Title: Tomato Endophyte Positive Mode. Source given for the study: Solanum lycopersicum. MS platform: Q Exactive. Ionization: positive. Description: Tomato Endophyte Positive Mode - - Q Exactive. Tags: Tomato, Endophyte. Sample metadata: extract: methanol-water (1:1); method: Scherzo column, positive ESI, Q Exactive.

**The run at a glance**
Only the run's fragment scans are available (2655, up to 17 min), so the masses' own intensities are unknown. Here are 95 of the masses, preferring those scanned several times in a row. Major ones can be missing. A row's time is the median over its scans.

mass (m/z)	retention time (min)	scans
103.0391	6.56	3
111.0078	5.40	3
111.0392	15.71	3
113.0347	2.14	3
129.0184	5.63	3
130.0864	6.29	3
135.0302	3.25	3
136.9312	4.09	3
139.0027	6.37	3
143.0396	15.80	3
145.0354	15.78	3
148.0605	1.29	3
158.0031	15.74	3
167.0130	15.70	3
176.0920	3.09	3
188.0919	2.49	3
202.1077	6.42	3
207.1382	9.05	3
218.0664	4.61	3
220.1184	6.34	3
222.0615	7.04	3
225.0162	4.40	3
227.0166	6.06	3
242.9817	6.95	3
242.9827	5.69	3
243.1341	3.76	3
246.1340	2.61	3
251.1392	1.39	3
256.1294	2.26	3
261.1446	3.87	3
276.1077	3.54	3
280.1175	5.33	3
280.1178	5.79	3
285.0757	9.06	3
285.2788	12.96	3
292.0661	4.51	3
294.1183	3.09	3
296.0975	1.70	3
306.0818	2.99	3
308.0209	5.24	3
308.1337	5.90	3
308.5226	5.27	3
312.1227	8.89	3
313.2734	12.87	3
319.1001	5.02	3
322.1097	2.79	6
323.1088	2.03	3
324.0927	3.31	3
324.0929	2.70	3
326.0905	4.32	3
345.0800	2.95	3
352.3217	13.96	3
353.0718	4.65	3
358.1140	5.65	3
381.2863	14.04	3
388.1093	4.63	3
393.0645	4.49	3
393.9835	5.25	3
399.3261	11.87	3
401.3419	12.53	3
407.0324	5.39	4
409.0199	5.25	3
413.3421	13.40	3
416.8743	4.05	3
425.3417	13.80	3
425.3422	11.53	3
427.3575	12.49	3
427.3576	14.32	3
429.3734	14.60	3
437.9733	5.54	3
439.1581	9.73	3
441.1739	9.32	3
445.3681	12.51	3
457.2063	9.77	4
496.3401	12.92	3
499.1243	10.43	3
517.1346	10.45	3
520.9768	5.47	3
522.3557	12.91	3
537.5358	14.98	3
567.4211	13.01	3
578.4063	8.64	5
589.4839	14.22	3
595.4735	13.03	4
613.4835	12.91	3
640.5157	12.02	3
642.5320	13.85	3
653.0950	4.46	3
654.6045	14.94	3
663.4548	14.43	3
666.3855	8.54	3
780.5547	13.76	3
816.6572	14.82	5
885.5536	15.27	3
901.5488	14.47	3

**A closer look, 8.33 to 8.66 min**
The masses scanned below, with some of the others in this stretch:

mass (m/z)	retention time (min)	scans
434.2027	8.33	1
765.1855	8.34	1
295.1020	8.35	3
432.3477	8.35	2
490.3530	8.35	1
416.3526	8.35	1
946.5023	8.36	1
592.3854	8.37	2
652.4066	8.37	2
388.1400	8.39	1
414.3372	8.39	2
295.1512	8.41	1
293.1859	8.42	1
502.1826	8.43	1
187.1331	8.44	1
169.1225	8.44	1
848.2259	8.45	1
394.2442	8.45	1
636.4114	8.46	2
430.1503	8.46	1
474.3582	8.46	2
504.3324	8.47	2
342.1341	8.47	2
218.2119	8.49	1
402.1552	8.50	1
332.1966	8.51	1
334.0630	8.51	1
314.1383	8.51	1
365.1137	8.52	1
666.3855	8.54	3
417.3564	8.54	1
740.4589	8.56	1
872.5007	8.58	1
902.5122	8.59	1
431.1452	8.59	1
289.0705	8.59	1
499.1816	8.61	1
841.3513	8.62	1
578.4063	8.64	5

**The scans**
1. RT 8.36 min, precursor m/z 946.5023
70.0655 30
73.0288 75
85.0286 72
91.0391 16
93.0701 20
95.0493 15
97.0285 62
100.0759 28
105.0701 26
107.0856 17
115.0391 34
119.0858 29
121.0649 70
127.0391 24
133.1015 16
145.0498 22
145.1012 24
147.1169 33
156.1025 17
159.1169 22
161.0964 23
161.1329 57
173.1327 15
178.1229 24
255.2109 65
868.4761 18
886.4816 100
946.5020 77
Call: Likely formula C46H75NO19 ([M+H]+, ion C46H76NO19+). (p = 0.78). Likely class: Steroids and steroid derivatives.
Assigned peaks:
  70.0655: C4H8N+
  73.0288: C3H5O2+
  85.0286: C4H5O2+
  91.0391: C3H7O3+
  93.0701: C7H9+
  95.0493: C6H7O+
  97.0285: C5H5O2+
  100.0759: C5H10NO+
  105.0701: C8H9+
  107.0856: C8H11+
  115.0391: C5H7O3+
  119.0858: C9H11+
  121.0649: C8H9O+
  127.0391: C6H7O3+
  133.1015: C10H13+
  145.0498: C6H9O4+
  145.1012: C11H13+
  147.1169: C11H15+
  156.1025: C8H14NO2+
  159.1169: C12H15+
  161.0964: C11H13O+
  161.1329: C12H17+
  173.1327: C13H17+
  178.1229: C11H16NO+
  255.2109: C19H27+
  886.4816: C44H72NO17+ (C2H4O2 lost)
  946.5020: C46H76NO19+ precursor

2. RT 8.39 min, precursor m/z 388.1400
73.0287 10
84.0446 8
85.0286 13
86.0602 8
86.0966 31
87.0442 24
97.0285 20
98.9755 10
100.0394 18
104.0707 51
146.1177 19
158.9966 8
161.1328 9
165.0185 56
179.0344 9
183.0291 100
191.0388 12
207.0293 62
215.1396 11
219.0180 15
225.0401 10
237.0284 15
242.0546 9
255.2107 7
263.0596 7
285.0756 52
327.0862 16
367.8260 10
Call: By mass alone: 161.1328 C12H17+, 146.1177 C7H16NO2+, 104.0707 C4H10NO2+, 100.0394 C4H6NO2+, 97.0285 C5H5O2+, 87.0442 C4H7O2+, 86.0966 C5H12N+, 86.0602 C4H8NO+, 85.0286 C4H5O2+, 84.0446 C4H6NO+, 73.0287 C3H5O2+. Possible markers: 86.0966 (leucine or isoleucine immonium). No confident formula. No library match.

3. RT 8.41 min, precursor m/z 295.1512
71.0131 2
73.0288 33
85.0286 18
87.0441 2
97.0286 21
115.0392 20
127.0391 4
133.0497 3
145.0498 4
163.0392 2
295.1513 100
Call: Best ion formula, uncertain: C14H24NaO5+. Another ion of the same compound would help confirm this. (p = 0.55).
Assigned peaks:
  71.0131: C3H3O2+
  73.0288: C3H5O2+
  85.0286: C4H5O2+
  87.0441: C4H7O2+
  97.0286: C5H5O2+
  115.0392: C5H7O3+
  127.0391: C6H7O3+
  133.0497: C5H9O4+
  145.0498: C6H9O4+
  295.1513: C14H24NaO5+ precursor

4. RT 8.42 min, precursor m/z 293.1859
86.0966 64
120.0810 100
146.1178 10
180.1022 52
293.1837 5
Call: [M+H]+ of C16H24N2O3; a weak lead is COC(=O)C(Cc1ccccc1)NC(=O)C(N)CC(C)C or something close to it. (p = 0.70). Likely class: Carboxylic acids and derivatives.
Assigned peaks:
  86.0966: C5H12N+
  120.0810: C8H10N+
  146.1178: C7H16NO2+
  180.1022: C10H14NO2+
  293.1837: C16H25N2O3+ precursor

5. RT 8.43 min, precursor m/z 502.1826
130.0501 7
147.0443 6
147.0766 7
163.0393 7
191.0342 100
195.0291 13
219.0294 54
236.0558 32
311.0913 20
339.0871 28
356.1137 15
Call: By mass alone: 147.0766 C5H11N2O3+, 130.0501 C5H8NO3+. Ranked ion formulas (unconfirmed): C24H28N3O9+ 0.27. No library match.

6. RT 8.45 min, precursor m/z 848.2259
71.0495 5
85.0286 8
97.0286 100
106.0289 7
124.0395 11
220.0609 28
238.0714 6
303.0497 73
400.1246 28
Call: Best ion formula, uncertain: C38H42NO21+. (p = 0.83).
Assigned peaks:
  71.0495: C4H7O+
  85.0286: C4H5O2+
  97.0286: C5H5O2+
  106.0289: C6H4NO+
  124.0395: C6H6NO2+
  220.0609: C11H10NO4+
  238.0714: C11H12NO5+
  303.0497: C15H11O7+
  400.1246: C17H22NO10+

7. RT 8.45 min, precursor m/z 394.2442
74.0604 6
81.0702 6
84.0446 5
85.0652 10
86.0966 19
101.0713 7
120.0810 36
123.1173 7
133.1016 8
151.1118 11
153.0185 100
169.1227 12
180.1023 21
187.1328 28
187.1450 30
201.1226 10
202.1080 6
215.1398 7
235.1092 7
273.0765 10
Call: Best ion formula, uncertain: C18H36NO8+. A better scan would help confirm this. (p = 0.87).
Assigned peaks:
  81.0702: C6H9+
  85.0652: C5H9O+
  123.1173: C9H15+
  133.1016: C10H13+
  151.1118: C10H15O+
  153.0185: C7H5O4+
  169.1227: C10H17O2+
  180.1023: C10H14NO2+
  187.1328: C10H19O3+
  202.1080: C9H16NO4+

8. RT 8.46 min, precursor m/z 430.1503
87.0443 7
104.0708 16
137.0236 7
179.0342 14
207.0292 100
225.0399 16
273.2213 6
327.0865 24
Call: Likely formula C22H23NO8 ([M+H]+, ion C22H24NO8+). (p = 0.90).
Assigned peaks:
  87.0443: C4H7O2+
  104.0708: C4H10NO2+
  137.0236: C7H5O3+
  179.0342: C9H7O4+
  207.0292: C10H7O5+
  225.0399: C10H9O6+
  327.0865: C18H15O6+

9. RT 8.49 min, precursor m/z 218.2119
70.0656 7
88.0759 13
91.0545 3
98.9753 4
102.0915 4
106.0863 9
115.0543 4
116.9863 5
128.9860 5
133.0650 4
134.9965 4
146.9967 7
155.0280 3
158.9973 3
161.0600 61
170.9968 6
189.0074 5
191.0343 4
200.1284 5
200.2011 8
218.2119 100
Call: The ion is C12H28NO2+. A better scan would help confirm this.

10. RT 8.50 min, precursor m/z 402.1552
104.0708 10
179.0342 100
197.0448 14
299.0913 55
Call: Best ion formula, uncertain: C21H24NO7+. (p = 0.69).
Assigned peaks:
  104.0708: C4H10NO2+
  179.0342: C9H7O4+
  197.0448: C9H9O5+
  299.0913: C17H15O5+

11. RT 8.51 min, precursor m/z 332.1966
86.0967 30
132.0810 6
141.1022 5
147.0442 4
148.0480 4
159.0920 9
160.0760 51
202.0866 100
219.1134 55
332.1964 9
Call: [M+H]+ of C18H25N3O3; a weak lead is COC(=O)C(Cc1c[nH]c2ccccc12)NC(=O)C(N)CC(C)C or something close to it. (p = 0.61). Likely class: Carboxylic acids and derivatives.
Assigned peaks:
  86.0967: C5H12N+
  132.0810: C9H10N+
  141.1022: C7H13N2O+
  147.0442: C9H7O2+
  159.0920: C10H11N2+
  160.0760: C10H10NO+
  202.0866: C12H12NO2+
  219.1134: C12H15N2O2+
  332.1964: C18H26N3O3+ precursor

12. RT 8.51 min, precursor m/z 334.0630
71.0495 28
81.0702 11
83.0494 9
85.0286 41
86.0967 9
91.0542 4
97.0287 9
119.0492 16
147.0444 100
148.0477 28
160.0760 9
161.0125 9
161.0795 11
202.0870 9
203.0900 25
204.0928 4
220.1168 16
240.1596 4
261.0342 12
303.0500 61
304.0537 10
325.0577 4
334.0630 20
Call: By mass alone: 97.0287 C5H5O2+, 86.0967 C5H12N+, 85.0286 C4H5O2+, 83.0494 C5H7O+, 81.0702 C6H9+, 71.0495 C4H7O+. No confident formula. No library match.

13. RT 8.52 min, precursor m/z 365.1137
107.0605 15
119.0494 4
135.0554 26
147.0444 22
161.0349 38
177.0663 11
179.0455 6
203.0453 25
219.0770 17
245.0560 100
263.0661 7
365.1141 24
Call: Ranked ion formulas (unconfirmed): C20H17N2O5+ 0.83. Top candidate: [M+H]+ of C20H16N2O5. Under C20H17N2O5+: assigned ions: 263.0661 C12H11N2O5+, 245.0560 C12H9N2O4+, 219.0770 C11H11N2O3+, 203.0453 C10H7N2O3+, 179.0455 C8H7N2O3+, 177.0663 C9H9N2O2+, 161.0349 C8H5N2O2+, 147.0444 C9H7O2+, 135.0554 C7H7N2O+, 119.0494 C8H7O+, 107.0605 C6H7N2+. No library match.

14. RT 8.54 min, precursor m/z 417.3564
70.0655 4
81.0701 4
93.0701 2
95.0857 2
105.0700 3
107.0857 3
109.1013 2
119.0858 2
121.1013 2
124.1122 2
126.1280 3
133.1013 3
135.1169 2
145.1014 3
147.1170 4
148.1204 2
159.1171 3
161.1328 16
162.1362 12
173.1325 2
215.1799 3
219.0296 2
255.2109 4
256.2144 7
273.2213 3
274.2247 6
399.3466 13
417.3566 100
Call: [M+H]+ of C27H45NO2; best candidate, uncertain: Tomatidine, CC1CCC2(NC1)OC1CC3C4CCC5CC(O)CCC5(C)C4CCC3(C)C1C2C. What was isolated is the M+1 isotope of that ion. (p = 0.53)

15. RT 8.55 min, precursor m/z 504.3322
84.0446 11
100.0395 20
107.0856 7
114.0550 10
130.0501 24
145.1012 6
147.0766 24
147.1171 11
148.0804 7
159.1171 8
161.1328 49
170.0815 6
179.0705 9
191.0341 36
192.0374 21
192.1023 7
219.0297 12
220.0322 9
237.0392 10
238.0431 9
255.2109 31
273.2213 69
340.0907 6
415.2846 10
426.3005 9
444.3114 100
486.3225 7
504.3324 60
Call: Likely formula C29H45NO6 ([M+H]+, ion C29H46NO6+). (p = 0.81). Likely class: Steroids and steroid derivatives.
Assigned peaks:
  84.0446: C4H6NO+
  100.0395: C4H6NO2+
  107.0856: C8H11+
  114.0550: C5H8NO2+
  130.0501: C5H8NO3+
  145.1012: C11H13+
  147.1171: C11H15+
  159.1171: C12H15+
  161.1328: C12H17+
  170.0815: C8H12NO3+
  179.0705: C10H11O3+
  191.0341: C10H7O4+
  192.1023: C11H14NO2+
  219.0297: C11H7O5+
  237.0392: C11H9O6+
  255.2109: C19H27+
  273.2213: C19H29O+
  415.2846: C26H39O4+ (C3H7NO2 lost)
  426.3005: C27H40NO3+ (C2H6O3 lost)
  444.3114: C27H42NO4+ (C2H4O2 lost)
  486.3225: C29H44NO5+ (H2O lost)
  504.3324: C29H46NO6+ precursor
Ranked candidates for C29H45NO6 [M+H]+:
  11% CC(=O)OC1CC(C(=O)O)CNC12OC1CC3C4CCC5CC(O)CCC5(C)C4CCC3(C)C1C2C (in silico)
  89% other

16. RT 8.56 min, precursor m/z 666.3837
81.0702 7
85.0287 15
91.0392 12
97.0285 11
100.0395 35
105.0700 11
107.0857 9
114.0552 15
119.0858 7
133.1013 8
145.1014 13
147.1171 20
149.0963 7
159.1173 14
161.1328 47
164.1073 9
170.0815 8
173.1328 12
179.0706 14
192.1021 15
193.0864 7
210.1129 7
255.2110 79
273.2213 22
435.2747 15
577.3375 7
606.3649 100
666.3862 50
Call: Best ion formula, uncertain: C35H56NO11+. (p = 0.59).
Assigned peaks:
  81.0702: C6H9+
  85.0287: C4H5O2+
  91.0392: C3H7O3+
  97.0285: C5H5O2+
  100.0395: C4H6NO2+
  105.0700: C8H9+
  107.0857: C8H11+
  114.0552: C5H8NO2+
  119.0858: C9H11+
  133.1013: C10H13+
  145.1014: C11H13+
  147.1171: C11H15+
  149.0963: C10H13O+
  159.1173: C12H15+
  161.1328: C12H17+
  164.1073: C10H14NO+
  170.0815: C8H12NO3+
  173.1328: C13H17+
  179.0706: C10H11O3+
  192.1021: C11H14NO2+
  193.0864: C11H13O3+
  210.1129: C11H16NO3+
  255.2110: C19H27+
  273.2213: C19H29O+
  435.2747: C25H39O6+
  577.3375: C32H49O9+ (C3H7NO2 lost)
  606.3649: C33H52NO9+ (C2H4O2 lost)
  666.3862: C35H56NO11+ precursor

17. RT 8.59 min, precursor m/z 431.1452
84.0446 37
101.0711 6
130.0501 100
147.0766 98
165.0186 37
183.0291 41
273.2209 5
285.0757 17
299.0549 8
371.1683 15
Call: Likely formula C21H22N2O8 ([M+H]+, ion C21H23N2O8+). (p = 0.94). Likely class: Flavonoids.
Assigned peaks:
  84.0446: C4H6NO+
  101.0711: C4H9N2O+
  130.0501: C5H8NO3+
  147.0766: C5H11N2O3+
  165.0186: C8H5O4+
  183.0291: C8H7O5+
  285.0757: C16H13O5+
  299.0549: C16H11O6+

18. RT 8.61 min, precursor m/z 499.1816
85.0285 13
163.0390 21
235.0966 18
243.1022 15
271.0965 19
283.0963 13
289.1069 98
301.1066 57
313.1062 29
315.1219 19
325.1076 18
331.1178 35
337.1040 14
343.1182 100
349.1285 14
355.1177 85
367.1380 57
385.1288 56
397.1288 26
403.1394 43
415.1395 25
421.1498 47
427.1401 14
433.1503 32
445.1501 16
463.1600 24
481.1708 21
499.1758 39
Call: The ion is C23H31O12+. (p = 0.98).
Assigned peaks:
  85.0285: C4H5O2+
  163.0390: C9H7O3+
  235.0966: C13H15O4+
  243.1022: C15H15O3+
  271.0965: C16H15O4+
  289.1069: C16H17O5+
  301.1066: C17H17O5+
  315.1219: C18H19O5+
  331.1178: C18H19O6+
  349.1285: C18H21O7+
  355.1177: C20H19O6+
  367.1380: C18H23O8+
  385.1288: C21H21O7+
  397.1288: C22H21O7+
  403.1394: C21H23O8+
  415.1395: C22H23O8+
  421.1498: C21H25O9+ (C2H6O3 lost)
  427.1401: C23H23O8+
  433.1503: C22H25O9+
  445.1501: C23H25O9+ (3 H2O lost)
  463.1600: C23H27O10+ (2 H2O lost)
  481.1708: C23H29O11+ (H2O lost)
  499.1758: C23H31O12+ precursor

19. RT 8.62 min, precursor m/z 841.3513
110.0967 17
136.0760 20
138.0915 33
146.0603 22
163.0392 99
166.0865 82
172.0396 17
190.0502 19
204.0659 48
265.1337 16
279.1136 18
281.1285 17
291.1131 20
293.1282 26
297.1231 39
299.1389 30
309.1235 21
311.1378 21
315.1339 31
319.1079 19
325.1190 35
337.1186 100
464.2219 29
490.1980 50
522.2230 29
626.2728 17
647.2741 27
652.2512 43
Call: [M+H]+ of C41H52N4O15; a weak lead is COC(=O)C1C(=O)c2c([nH]c(Cc3[nH]c(C=O)c(C)c3CCOC3OC(CO)C(O)C(O)C3O)c2C)C1c1[nH]c(CC2NC(=O)C(C(O)CO)=C2C)c(C)c1CCC(=O)O or something close to it. (p = 0.56). Likely class: Tetrapyrroles and derivatives.
Assigned peaks:
  110.0967: C7H12N+
  136.0760: C8H10NO+
  138.0915: C8H12NO+
  146.0603: C9H8NO+
  163.0392: C9H7O3+
  166.0865: C9H12NO2+
  172.0396: C10H6NO2+
  190.0502: C10H8NO3+
  204.0659: C11H10NO3+
  265.1337: C17H17N2O+
  279.1136: C17H15N2O2+
  281.1285: C17H17N2O2+
  291.1131: C18H15N2O2+
  293.1282: C18H17N2O2+
  297.1231: C17H17N2O3+
  299.1389: C17H19N2O3+
  309.1235: C18H17N2O3+
  311.1378: C15H21NO6+•
  315.1339: C17H19N2O4+
  319.1079: C19H15N2O3+
  325.1190: C18H17N2O4+
  337.1186: C19H17N2O4+
  464.2219: C31H30NO3+
  490.1980: C27H28N3O6+
  522.2230: C28H32N3O7+
  626.2728: C32H40N3O10+
  652.2512: C33H38N3O11+

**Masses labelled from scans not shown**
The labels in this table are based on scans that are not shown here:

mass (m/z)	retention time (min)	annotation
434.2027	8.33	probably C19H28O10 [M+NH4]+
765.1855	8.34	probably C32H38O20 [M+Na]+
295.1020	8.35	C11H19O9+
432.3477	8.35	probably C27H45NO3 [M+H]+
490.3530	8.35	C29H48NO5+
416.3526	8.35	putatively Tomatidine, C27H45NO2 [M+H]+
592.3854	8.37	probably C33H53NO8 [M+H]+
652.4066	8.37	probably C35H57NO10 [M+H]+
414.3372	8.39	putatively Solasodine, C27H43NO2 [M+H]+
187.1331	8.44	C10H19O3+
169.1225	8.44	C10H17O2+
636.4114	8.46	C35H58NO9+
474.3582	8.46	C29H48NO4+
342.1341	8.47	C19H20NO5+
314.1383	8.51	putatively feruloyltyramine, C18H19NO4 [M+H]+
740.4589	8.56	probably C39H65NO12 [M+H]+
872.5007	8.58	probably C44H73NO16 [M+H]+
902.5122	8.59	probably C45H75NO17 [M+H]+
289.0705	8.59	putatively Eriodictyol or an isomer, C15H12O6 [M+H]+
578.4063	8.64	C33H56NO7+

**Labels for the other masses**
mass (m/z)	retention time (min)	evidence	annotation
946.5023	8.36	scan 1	probably C46H75NO19 [M+H]+
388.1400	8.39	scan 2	unknown
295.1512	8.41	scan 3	tentatively C14H24NaO5+
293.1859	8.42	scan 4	tentatively COC(=O)C(Cc1ccccc1)NC(=O)C(N)CC(C)C or an isomer, C16H24N2O3 [M+H]+
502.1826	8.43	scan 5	unknown
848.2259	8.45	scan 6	tentatively C38H42NO21+
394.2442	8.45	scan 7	tentatively C18H36NO8+
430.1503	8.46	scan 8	probably C22H23NO8 [M+H]+
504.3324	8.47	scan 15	probably C29H45NO6 [M+H]+
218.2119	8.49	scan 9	probably C12H28NO2+
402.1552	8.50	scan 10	tentatively C21H24NO7+
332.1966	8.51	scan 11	tentatively COC(=O)C(Cc1c[nH]c2ccccc12)NC(=O)C(N)CC(C)C or an isomer, C18H25N3O3 [M+H]+
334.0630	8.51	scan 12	unknown
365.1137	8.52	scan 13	unknown
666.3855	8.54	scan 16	tentatively C35H56NO11+
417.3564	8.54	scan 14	perhaps an isotope peak of C27H46NO2+
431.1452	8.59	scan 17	probably C21H22N2O8 [M+H]+
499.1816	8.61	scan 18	C23H31O12+
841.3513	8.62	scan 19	tentatively COC(=O)C1C(=O)c2c([nH]c(Cc3[nH]c(C=O)c(C)c3CCOC3OC(CO)C(O)C(O)C3O)c2C)C1c1[nH]c(CC2NC(=O)C(C(O)CO)=C2C)c(C)c1CCC(=O)O or an isomer, C41H52N4O15 [M+H]+